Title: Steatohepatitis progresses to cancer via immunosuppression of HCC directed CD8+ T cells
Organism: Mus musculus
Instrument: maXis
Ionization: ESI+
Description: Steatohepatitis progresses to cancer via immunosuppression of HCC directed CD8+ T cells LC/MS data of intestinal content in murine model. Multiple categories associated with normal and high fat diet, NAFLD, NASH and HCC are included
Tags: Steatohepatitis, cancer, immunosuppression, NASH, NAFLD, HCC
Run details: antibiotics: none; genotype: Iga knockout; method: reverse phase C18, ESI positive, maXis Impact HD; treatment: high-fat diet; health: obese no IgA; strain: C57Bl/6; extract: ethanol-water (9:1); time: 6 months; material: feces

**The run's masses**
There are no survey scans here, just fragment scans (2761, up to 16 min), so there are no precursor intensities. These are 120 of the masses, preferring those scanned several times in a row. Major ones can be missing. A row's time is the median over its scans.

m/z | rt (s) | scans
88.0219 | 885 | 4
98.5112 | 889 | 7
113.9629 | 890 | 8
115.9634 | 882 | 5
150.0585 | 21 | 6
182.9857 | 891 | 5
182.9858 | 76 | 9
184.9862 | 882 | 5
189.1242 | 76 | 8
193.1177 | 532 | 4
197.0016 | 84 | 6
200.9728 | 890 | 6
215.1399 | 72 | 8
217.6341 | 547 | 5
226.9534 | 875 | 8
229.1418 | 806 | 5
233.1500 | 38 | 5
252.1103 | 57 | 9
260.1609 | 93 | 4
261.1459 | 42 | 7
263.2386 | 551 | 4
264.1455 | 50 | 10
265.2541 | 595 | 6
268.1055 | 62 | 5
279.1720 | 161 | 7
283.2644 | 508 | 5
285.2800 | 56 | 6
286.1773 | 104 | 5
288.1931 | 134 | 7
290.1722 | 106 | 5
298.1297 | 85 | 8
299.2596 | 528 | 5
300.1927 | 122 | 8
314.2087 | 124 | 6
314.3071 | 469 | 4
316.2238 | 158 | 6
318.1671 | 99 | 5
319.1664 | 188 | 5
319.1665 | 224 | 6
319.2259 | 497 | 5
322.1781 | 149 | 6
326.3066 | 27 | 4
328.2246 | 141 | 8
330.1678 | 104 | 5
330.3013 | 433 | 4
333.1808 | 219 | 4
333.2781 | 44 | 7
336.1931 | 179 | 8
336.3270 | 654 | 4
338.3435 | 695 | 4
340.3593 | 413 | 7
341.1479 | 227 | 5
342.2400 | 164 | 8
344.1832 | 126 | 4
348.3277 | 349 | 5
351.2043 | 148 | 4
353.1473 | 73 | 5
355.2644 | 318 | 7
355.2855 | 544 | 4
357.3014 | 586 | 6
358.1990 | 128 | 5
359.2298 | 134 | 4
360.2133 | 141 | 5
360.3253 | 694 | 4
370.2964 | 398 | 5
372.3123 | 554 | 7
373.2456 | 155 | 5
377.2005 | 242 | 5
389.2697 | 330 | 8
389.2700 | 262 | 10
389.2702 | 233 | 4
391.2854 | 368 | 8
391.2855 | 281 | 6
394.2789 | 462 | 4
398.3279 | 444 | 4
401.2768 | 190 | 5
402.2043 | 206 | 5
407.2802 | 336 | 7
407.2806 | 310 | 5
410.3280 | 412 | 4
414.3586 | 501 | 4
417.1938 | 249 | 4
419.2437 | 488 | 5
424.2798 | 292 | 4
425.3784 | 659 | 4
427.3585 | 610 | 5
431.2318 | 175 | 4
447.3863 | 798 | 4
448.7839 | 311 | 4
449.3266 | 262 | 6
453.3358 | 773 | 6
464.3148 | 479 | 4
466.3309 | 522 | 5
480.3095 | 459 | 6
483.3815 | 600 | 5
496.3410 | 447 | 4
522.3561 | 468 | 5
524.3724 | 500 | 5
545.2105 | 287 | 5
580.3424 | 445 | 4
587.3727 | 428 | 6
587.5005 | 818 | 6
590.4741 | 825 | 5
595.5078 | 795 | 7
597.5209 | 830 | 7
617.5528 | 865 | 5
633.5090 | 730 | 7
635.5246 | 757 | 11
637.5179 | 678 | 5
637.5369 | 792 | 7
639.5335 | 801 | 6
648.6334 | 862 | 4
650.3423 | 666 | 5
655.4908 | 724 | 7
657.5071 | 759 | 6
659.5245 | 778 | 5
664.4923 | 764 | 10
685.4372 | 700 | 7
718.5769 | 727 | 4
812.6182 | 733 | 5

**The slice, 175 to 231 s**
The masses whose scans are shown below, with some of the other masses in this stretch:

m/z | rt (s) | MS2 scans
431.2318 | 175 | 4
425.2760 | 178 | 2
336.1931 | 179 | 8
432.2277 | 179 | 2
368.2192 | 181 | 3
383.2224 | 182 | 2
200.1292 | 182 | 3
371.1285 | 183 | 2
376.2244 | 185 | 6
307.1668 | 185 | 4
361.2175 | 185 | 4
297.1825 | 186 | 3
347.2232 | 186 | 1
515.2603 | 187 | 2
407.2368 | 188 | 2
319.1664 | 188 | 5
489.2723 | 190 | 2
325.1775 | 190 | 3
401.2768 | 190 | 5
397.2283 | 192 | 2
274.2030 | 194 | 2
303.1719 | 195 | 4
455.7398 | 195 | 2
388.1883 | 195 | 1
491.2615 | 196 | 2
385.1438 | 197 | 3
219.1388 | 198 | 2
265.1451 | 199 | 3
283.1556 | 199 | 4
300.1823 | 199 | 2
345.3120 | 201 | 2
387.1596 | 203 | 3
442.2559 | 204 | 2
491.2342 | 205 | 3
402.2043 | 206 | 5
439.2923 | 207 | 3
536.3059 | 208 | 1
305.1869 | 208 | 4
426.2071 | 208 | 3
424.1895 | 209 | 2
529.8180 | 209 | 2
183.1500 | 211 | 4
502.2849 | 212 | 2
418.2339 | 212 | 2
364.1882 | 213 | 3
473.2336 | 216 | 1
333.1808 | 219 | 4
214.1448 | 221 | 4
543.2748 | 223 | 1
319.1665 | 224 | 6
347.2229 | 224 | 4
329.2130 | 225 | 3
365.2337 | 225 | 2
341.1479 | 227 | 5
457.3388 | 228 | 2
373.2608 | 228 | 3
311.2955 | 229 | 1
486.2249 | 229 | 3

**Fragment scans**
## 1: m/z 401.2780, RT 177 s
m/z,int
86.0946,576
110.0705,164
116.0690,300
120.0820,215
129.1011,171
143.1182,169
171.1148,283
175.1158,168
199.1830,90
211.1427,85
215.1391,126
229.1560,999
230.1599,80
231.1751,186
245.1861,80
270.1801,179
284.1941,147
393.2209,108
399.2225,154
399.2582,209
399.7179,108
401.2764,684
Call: Likely formula C19H36N4O5 ([M+H]+, ion C19H37N4O5+).

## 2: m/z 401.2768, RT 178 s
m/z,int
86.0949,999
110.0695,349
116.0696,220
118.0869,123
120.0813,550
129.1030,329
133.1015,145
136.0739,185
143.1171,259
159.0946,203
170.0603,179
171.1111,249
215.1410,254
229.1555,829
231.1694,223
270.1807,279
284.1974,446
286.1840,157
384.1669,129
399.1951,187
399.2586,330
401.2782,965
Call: Likely formula C19H36N4O5 ([M+H]+, ion C19H37N4O5+). (p = 0.91).
Fragment ions:
  118.0869 C5H12NO2+
  120.0813 C8H10N+
  129.1030 C6H13N2O+
  133.1015 C10H13+
  143.1171 C7H15N2O+
  170.0603 C11H8NO+
  215.1410 C13H17N3+•
  229.1555 C11H21N2O3+
  231.1694 C11H23N2O3+
  270.1807 C13H24N3O3+
  284.1974 C14H26N3O3+
  401.2782 precursor

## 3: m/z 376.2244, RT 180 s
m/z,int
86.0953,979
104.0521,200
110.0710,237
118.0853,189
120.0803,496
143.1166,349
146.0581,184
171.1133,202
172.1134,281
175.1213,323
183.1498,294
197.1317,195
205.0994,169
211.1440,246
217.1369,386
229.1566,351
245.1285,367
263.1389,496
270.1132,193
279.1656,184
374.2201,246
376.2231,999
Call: Ion formula probably C20H30N3O4+. (p = 0.59).
Fragment ions:
  110.0710 C5H8N3+
  118.0853 C5H12NO2+
  120.0803 C8H10N+
  171.1133 C8H15N2O2+
  183.1498 C10H19N2O+
  197.1317 C15H17+
  211.1440 C11H19N2O2+
  229.1566 C14H19N3+•
  245.1285 C14H17N2O2+
  263.1389 C14H19N2O3+
  376.2231 precursor
Structure candidates for C20H29N3O4 [M+H]+, most likely first:
  Leu-Pro-Phe, CC(C)CC(N)C(=O)N1CCCC1C(=O)NC(Cc1ccccc1)C(=O)O 19%
  Phe-Pro-Ile, CCC(C)C(NC(=O)C1CCCN1C(=O)C(N)Cc1ccccc1)C(=O)O 7%
  Leu-Phe-Pro, CC(C)CC(N)C(=O)NC(Cc1ccccc1)C(=O)N1CCCC1C(=O)O 6%
  Ile-Phe-Pro, CCC(C)C(N)C(=O)NC(Cc1ccccc1)C(=O)N1CCCC1C(=O)O 4%
  other 64%

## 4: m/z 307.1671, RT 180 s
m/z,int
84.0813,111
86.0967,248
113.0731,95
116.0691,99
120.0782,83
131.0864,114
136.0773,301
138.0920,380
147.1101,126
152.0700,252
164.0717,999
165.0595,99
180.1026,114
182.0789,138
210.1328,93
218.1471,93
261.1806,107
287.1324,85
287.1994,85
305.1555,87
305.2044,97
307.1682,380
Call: Ion formula probably C16H23N2O4+. This scan alone may not settle the call. (p = 0.84).
Fragment ions:
  84.0813 C5H10N+
  86.0967 C5H12N+
  131.0864 C10H11+
  138.0920 C8H12NO+
  152.0700 C8H10NO2+
  164.0717 C9H10NO2+
  180.1026 C10H14NO2+
  307.1682 precursor

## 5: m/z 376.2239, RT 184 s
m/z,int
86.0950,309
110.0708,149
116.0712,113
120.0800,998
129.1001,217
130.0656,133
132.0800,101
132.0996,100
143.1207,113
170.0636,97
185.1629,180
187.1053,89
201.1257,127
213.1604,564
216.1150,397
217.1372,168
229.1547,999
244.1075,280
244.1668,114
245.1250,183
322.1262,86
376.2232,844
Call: Likely formula C20H29N3O4 ([M+H]+, ion C20H30N3O4+). (p = 0.80).
Fragment ions:
  110.0708 C5H8N3+
  116.0712 C5H10NO2+
  120.0800 C8H10N+
  130.0656 C9H8N+
  132.0800 C9H10N+
  201.1257 C12H15N3+•
  213.1604 C11H21N2O2+
  216.1150 C14H16O2+•
  229.1547 C11H21N2O3+
  244.1075 C13H14N3O2+
  376.2232 precursor
Structure candidates for C20H29N3O4 [M+H]+, most likely first:
  Phe-Pro-Ile, CCC(C)C(NC(=O)C1CCCN1C(=O)C(N)Cc1ccccc1)C(=O)O 21%
  CC(C)C(NC(=O)C1CCN(C(=O)C(N)Cc2ccccc2)CC1)C(=O)O 8%
  other 71%

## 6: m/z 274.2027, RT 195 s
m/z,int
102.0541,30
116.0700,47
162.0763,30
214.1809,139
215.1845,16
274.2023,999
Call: Likely formula C14H27NO4 ([M+H]+, ion C14H28NO4+). (p = 0.98). Likely class: Carboxylic acids and derivatives.
Fragment ions:
  102.0541 C4H8NO2+
  116.0700 C5H10NO2+
  162.0763 C6H12NO4+
  214.1809 C12H24NO2+ (C2H4O2 lost)
  274.2023 precursor
Structure candidates for C14H27NO4 [M+H]+, most likely first:
  3-[2-carboxyethyl(octyl)amino]propanoic acid, CCCCCCCCN(CCC(=O)O)CCC(=O)O 36%
  3-[2-carboxyethyl(2-ethylhexyl)amino]propanoic acid, CCCCC(CC)CN(CCC(=O)O)CCC(=O)O 18%
  other 46%

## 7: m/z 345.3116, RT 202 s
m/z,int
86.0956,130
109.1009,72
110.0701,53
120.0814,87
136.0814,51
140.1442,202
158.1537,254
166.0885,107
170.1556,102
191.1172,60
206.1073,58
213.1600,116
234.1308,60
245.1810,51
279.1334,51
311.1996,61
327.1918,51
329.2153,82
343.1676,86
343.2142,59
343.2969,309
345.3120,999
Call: Low-mass fragments fit 140.1442 C9H18N+, 120.0814 C8H10N+, 109.1009 C8H13+, 86.0956 C5H12N+. Tentative formulas, best first: C19H41N2O3+ 0.25. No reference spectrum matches.

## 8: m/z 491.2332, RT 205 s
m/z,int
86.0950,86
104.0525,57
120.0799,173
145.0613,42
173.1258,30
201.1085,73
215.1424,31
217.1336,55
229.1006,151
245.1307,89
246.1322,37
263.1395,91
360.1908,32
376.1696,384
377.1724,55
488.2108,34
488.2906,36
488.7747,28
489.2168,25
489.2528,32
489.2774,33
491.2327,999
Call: Likely formula C24H34N4O5S ([M+H]+, ion C24H35N4O5S+). (p = 0.91). Likely class: Polypeptides.
Fragment ions:
  104.0525 C4H10NS+
  120.0799 C8H10N+
  145.0613 C5H9N2O3+
  215.1424 C15H19O+
  217.1336 C13H17N2O+
  245.1307 C11H21N2O2S+
  263.1395 C14H19N2O3+
  360.1908 C19H26N3O4+
  376.1696 C19H26N3O3S+
  491.2327 precursor
Structure candidates for C24H34N4O5S [M+H]+, most likely first:
  CSCCC(N)C(=O)N1CCCC1C(=O)NC(Cc1ccccc1)C(=O)N1CCCC1C(=O)O (in silico) 22%
  other 78%

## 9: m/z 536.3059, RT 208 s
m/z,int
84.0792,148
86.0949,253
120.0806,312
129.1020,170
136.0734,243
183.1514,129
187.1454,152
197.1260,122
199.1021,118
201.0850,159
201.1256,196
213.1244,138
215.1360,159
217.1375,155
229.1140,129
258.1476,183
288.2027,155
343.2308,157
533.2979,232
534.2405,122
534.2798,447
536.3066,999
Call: Low-mass fragments fit 120.0806 C8H10N+. Formula: undetermined. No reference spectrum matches.

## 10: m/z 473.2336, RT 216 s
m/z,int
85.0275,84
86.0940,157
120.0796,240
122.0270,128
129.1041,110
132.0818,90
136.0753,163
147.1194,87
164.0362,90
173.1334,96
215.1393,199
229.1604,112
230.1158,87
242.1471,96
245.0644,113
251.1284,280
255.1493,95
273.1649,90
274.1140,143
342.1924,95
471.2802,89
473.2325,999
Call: Low-mass fragments fit 173.1334 C13H17+, 132.0818 C9H10N+. Formula: undetermined. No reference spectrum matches.

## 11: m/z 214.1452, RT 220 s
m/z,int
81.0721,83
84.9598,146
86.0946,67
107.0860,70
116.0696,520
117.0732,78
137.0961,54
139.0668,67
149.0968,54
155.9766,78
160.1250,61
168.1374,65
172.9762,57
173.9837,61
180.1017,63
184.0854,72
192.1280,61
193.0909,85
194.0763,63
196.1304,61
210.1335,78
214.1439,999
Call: Likely formula C11H19NO3 ([M+H]+, ion C11H20NO3+).

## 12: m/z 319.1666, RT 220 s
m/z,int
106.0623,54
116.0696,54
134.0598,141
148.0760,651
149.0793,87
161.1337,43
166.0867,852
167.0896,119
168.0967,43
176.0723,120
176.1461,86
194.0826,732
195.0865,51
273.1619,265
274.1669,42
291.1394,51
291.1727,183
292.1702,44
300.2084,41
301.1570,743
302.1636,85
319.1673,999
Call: Ion formula C17H23N2O4+; adduct and structure open. This scan alone may not settle the call.

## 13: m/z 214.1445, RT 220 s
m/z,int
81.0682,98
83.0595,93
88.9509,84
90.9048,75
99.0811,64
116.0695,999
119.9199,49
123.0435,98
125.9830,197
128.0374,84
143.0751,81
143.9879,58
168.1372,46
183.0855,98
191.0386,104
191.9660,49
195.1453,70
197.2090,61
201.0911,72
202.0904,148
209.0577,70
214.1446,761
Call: Likely formula C11H19NO3 ([M+H]+, ion C11H20NO3+). (p = 0.83).
Fragment ions:
  99.0811 C6H11O+
  116.0695 C5H10NO2+ (C6H10O lost)
  168.1372 C10H18NO+ (CH2O2 lost)
  214.1446 precursor
Structure candidates for C11H19NO3 [M+H]+, most likely first:
  1-hexanoylpyrrolidine-2-carboxylic acid, CCCCCC(=O)N1CCCC1C(=O)O 34%
  other 66%

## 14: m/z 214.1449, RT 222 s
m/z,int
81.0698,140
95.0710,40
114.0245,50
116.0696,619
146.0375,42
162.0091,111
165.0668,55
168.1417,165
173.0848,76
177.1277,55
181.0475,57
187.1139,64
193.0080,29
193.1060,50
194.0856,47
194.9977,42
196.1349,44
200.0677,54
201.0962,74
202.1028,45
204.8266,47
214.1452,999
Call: Ion formula probably C11H20NO3+. (p = 0.86).
Fragment ions:
  81.0698 C6H9+
  116.0696 C5H10NO2+ (C6H10O lost)
  214.1452 precursor

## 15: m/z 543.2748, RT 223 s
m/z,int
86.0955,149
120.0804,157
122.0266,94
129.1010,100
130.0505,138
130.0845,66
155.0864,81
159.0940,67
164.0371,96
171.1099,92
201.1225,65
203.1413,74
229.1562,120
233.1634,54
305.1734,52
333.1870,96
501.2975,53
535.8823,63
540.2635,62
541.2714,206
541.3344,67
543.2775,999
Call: Low-mass fragments fit 155.0864 C12H11+, 130.0505 C5H8NO3+, 120.0804 C8H10N+, 86.0955 C5H12N+. Formula: undetermined. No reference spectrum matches.

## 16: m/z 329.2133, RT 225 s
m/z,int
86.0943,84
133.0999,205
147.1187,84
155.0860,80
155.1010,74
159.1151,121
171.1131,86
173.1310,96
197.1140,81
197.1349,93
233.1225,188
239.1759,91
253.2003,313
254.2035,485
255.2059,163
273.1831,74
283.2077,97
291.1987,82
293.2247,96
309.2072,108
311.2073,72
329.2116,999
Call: Ion formula probably C21H29O3+.

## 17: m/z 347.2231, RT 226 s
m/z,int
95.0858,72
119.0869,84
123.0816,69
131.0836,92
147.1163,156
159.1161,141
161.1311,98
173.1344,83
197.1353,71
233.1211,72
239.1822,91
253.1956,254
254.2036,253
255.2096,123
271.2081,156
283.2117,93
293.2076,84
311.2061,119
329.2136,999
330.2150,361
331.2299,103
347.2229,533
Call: Ion formula C21H31O4+; adduct and structure open. This scan alone may not settle the call.

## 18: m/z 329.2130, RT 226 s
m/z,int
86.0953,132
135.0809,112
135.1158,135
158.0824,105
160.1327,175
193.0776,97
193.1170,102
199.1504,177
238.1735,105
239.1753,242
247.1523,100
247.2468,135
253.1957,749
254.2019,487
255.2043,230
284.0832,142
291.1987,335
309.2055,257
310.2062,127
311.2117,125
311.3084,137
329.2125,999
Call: Mass differences fit HF to 309.2055. Low-mass fragments fit 135.0809 C9H11O+. Formula: undetermined. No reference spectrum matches.

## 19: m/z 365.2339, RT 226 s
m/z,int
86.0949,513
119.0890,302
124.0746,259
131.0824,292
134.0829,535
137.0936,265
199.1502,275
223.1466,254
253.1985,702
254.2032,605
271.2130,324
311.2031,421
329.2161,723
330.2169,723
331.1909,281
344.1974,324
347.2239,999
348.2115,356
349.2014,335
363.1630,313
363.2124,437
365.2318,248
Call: Mass differences fit H2O to 347.2239, 3 H2O to 311.2031. Formula: undetermined. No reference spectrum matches.

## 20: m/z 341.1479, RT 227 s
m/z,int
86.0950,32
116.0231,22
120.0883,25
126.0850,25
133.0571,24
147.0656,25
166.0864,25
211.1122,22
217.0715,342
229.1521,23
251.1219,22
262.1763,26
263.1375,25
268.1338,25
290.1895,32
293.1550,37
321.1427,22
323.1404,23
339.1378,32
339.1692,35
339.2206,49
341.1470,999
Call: Ion formula probably C17H22N2NaO4+. (p = 0.67).
Fragment ions:
  147.0656 C6H11O4+
  166.0864 C9H12NO2+
  211.1122 C15H15O+
  217.0715 C10H12NNaO3+•
  268.1338 C17H18NO2+
  341.1470 precursor

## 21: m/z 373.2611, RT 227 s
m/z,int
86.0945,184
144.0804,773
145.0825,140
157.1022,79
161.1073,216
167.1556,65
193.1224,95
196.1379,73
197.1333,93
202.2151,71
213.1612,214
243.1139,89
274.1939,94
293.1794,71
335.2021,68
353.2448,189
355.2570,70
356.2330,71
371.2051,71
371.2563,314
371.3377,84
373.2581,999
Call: Likely formula C21H32N4O2 ([M+H]+, ion C21H33N4O2+). This scan alone may not settle the call. (p = 0.87).
Fragment ions:
  144.0804 C10H10N+
  157.1022 C12H13+
  161.1073 C10H13N2+
  193.1224 C12H17O2+
  197.1333 C15H17+
  213.1612 C11H21N2O2+
  243.1139 C14H15N2O2+
  274.1939 C18H26O2+•
  356.2330 C21H30N3O2+ (NH3 lost)
  373.2581 precursor

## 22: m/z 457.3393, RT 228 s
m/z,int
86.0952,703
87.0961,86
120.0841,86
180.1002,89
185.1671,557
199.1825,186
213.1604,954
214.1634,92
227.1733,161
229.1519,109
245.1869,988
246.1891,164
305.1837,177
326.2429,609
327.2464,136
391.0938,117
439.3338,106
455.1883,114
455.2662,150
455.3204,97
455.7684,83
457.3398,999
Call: Ion formula probably C23H45N4O5+. This scan alone may not settle the call. (p = 0.81).
Fragment ions:
  213.1604 C11H21N2O2+
  245.1869 C12H25N2O3+
  305.1837 C12H25N4O5+
  326.2429 C17H32N3O3+
  457.3398 precursor

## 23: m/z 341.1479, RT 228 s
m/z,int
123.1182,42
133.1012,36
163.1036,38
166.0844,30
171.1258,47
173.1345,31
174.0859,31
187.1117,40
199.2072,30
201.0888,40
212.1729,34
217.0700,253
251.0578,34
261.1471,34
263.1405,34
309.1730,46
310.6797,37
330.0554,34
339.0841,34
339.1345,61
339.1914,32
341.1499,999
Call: Ion formula probably C17H22N2NaO4+.

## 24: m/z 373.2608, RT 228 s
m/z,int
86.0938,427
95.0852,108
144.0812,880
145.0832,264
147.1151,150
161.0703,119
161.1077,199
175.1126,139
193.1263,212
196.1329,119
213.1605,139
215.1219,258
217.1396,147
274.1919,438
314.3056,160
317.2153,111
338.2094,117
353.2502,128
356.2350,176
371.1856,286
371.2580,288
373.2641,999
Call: Mass differences fit NH3 to 356.2350. Low-mass fragments fit 144.0812 C10H10N+, 95.0852 C7H11+. Formula: undetermined. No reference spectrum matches.

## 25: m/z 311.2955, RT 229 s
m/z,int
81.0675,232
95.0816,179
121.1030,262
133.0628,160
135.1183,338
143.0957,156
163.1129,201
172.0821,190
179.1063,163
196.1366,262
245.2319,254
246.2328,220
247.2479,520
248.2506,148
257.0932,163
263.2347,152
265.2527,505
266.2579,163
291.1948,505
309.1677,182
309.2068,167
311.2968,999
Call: Ion formula probably C20H39O2+. Much of the strong signal is not assigned to this ion.

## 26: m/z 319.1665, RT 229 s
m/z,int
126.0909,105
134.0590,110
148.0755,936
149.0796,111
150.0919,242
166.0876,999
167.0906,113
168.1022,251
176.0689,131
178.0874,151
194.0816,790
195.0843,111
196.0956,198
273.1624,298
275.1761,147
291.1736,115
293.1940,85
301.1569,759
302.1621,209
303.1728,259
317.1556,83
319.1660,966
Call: Ion formula C17H23N2O4+; adduct and structure open. This scan alone may not settle the call.

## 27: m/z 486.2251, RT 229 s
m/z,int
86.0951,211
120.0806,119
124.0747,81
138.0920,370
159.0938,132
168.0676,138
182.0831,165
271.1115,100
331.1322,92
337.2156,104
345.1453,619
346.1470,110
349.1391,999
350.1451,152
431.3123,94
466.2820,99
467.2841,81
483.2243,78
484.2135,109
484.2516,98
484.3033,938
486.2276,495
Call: Low-mass fragments fit 138.0920 C8H12NO+, 120.0806 C8H10N+. Formula: undetermined. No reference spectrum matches.

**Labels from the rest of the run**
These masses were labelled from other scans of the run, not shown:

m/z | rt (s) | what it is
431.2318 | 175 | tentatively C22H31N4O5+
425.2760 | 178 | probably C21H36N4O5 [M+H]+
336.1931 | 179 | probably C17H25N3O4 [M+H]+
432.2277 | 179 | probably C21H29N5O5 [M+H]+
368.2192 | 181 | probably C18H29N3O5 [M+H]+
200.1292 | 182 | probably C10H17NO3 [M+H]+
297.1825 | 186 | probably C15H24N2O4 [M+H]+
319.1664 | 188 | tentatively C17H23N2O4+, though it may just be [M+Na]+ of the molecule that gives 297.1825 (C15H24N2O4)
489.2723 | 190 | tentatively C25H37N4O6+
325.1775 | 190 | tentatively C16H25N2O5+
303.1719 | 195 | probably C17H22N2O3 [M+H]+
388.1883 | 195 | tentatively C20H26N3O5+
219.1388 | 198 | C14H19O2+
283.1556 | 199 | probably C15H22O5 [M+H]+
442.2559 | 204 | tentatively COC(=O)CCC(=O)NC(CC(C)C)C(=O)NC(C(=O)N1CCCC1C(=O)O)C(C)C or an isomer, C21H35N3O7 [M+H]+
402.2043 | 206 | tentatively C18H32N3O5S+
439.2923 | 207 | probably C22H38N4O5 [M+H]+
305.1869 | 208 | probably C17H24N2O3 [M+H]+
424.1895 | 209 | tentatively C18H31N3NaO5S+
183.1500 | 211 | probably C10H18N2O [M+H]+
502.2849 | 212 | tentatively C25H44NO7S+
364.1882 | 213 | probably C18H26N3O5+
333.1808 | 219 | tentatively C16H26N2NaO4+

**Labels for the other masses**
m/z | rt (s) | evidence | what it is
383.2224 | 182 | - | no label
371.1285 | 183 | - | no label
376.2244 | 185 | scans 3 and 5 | probably C20H29N3O4 [M+H]+
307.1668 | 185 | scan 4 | tentatively C16H23N2O4+
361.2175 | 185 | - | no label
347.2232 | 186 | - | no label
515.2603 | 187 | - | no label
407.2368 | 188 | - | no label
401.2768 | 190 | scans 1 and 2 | probably C19H36N4O5 [M+H]+
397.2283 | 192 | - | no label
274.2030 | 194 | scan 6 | probably C14H27NO4 [M+H]+
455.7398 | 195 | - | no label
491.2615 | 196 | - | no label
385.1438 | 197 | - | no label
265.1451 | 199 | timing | probably [M+H-H2O]+ of the molecule that gives 283.1556 (C15H22O5)
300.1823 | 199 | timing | probably [M+NH4]+ of the molecule that gives 283.1556 (C15H22O5)
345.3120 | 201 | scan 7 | no label
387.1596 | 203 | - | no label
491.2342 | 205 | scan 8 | probably C24H34N4O5S [M+H]+
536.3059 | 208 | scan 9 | no label
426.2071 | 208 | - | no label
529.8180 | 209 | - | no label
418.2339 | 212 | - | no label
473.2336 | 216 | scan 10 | no label
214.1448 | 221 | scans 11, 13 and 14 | probably C11H19NO3 [M+H]+
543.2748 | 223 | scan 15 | no label
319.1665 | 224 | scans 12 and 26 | probably C17H23N2O4+
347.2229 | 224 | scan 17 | probably C21H31O4+
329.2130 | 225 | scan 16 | tentatively C21H29O3+
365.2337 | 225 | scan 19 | no label
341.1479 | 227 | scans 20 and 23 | tentatively C17H22N2NaO4+
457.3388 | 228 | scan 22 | tentatively C23H45N4O5+
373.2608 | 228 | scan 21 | probably C21H32N4O2 [M+H]+
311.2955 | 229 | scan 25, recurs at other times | tentatively C20H39O2+ (the spectrum may be mixed) (perhaps background, or a peak's tail)
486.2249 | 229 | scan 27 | no label

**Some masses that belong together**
- At 199 s, 3 masses probably come from one molecule, C15H22O5: 283.1556 [M+H]+, 300.1823 [M+NH4]+ and 265.1451 [M+H-H2O]+.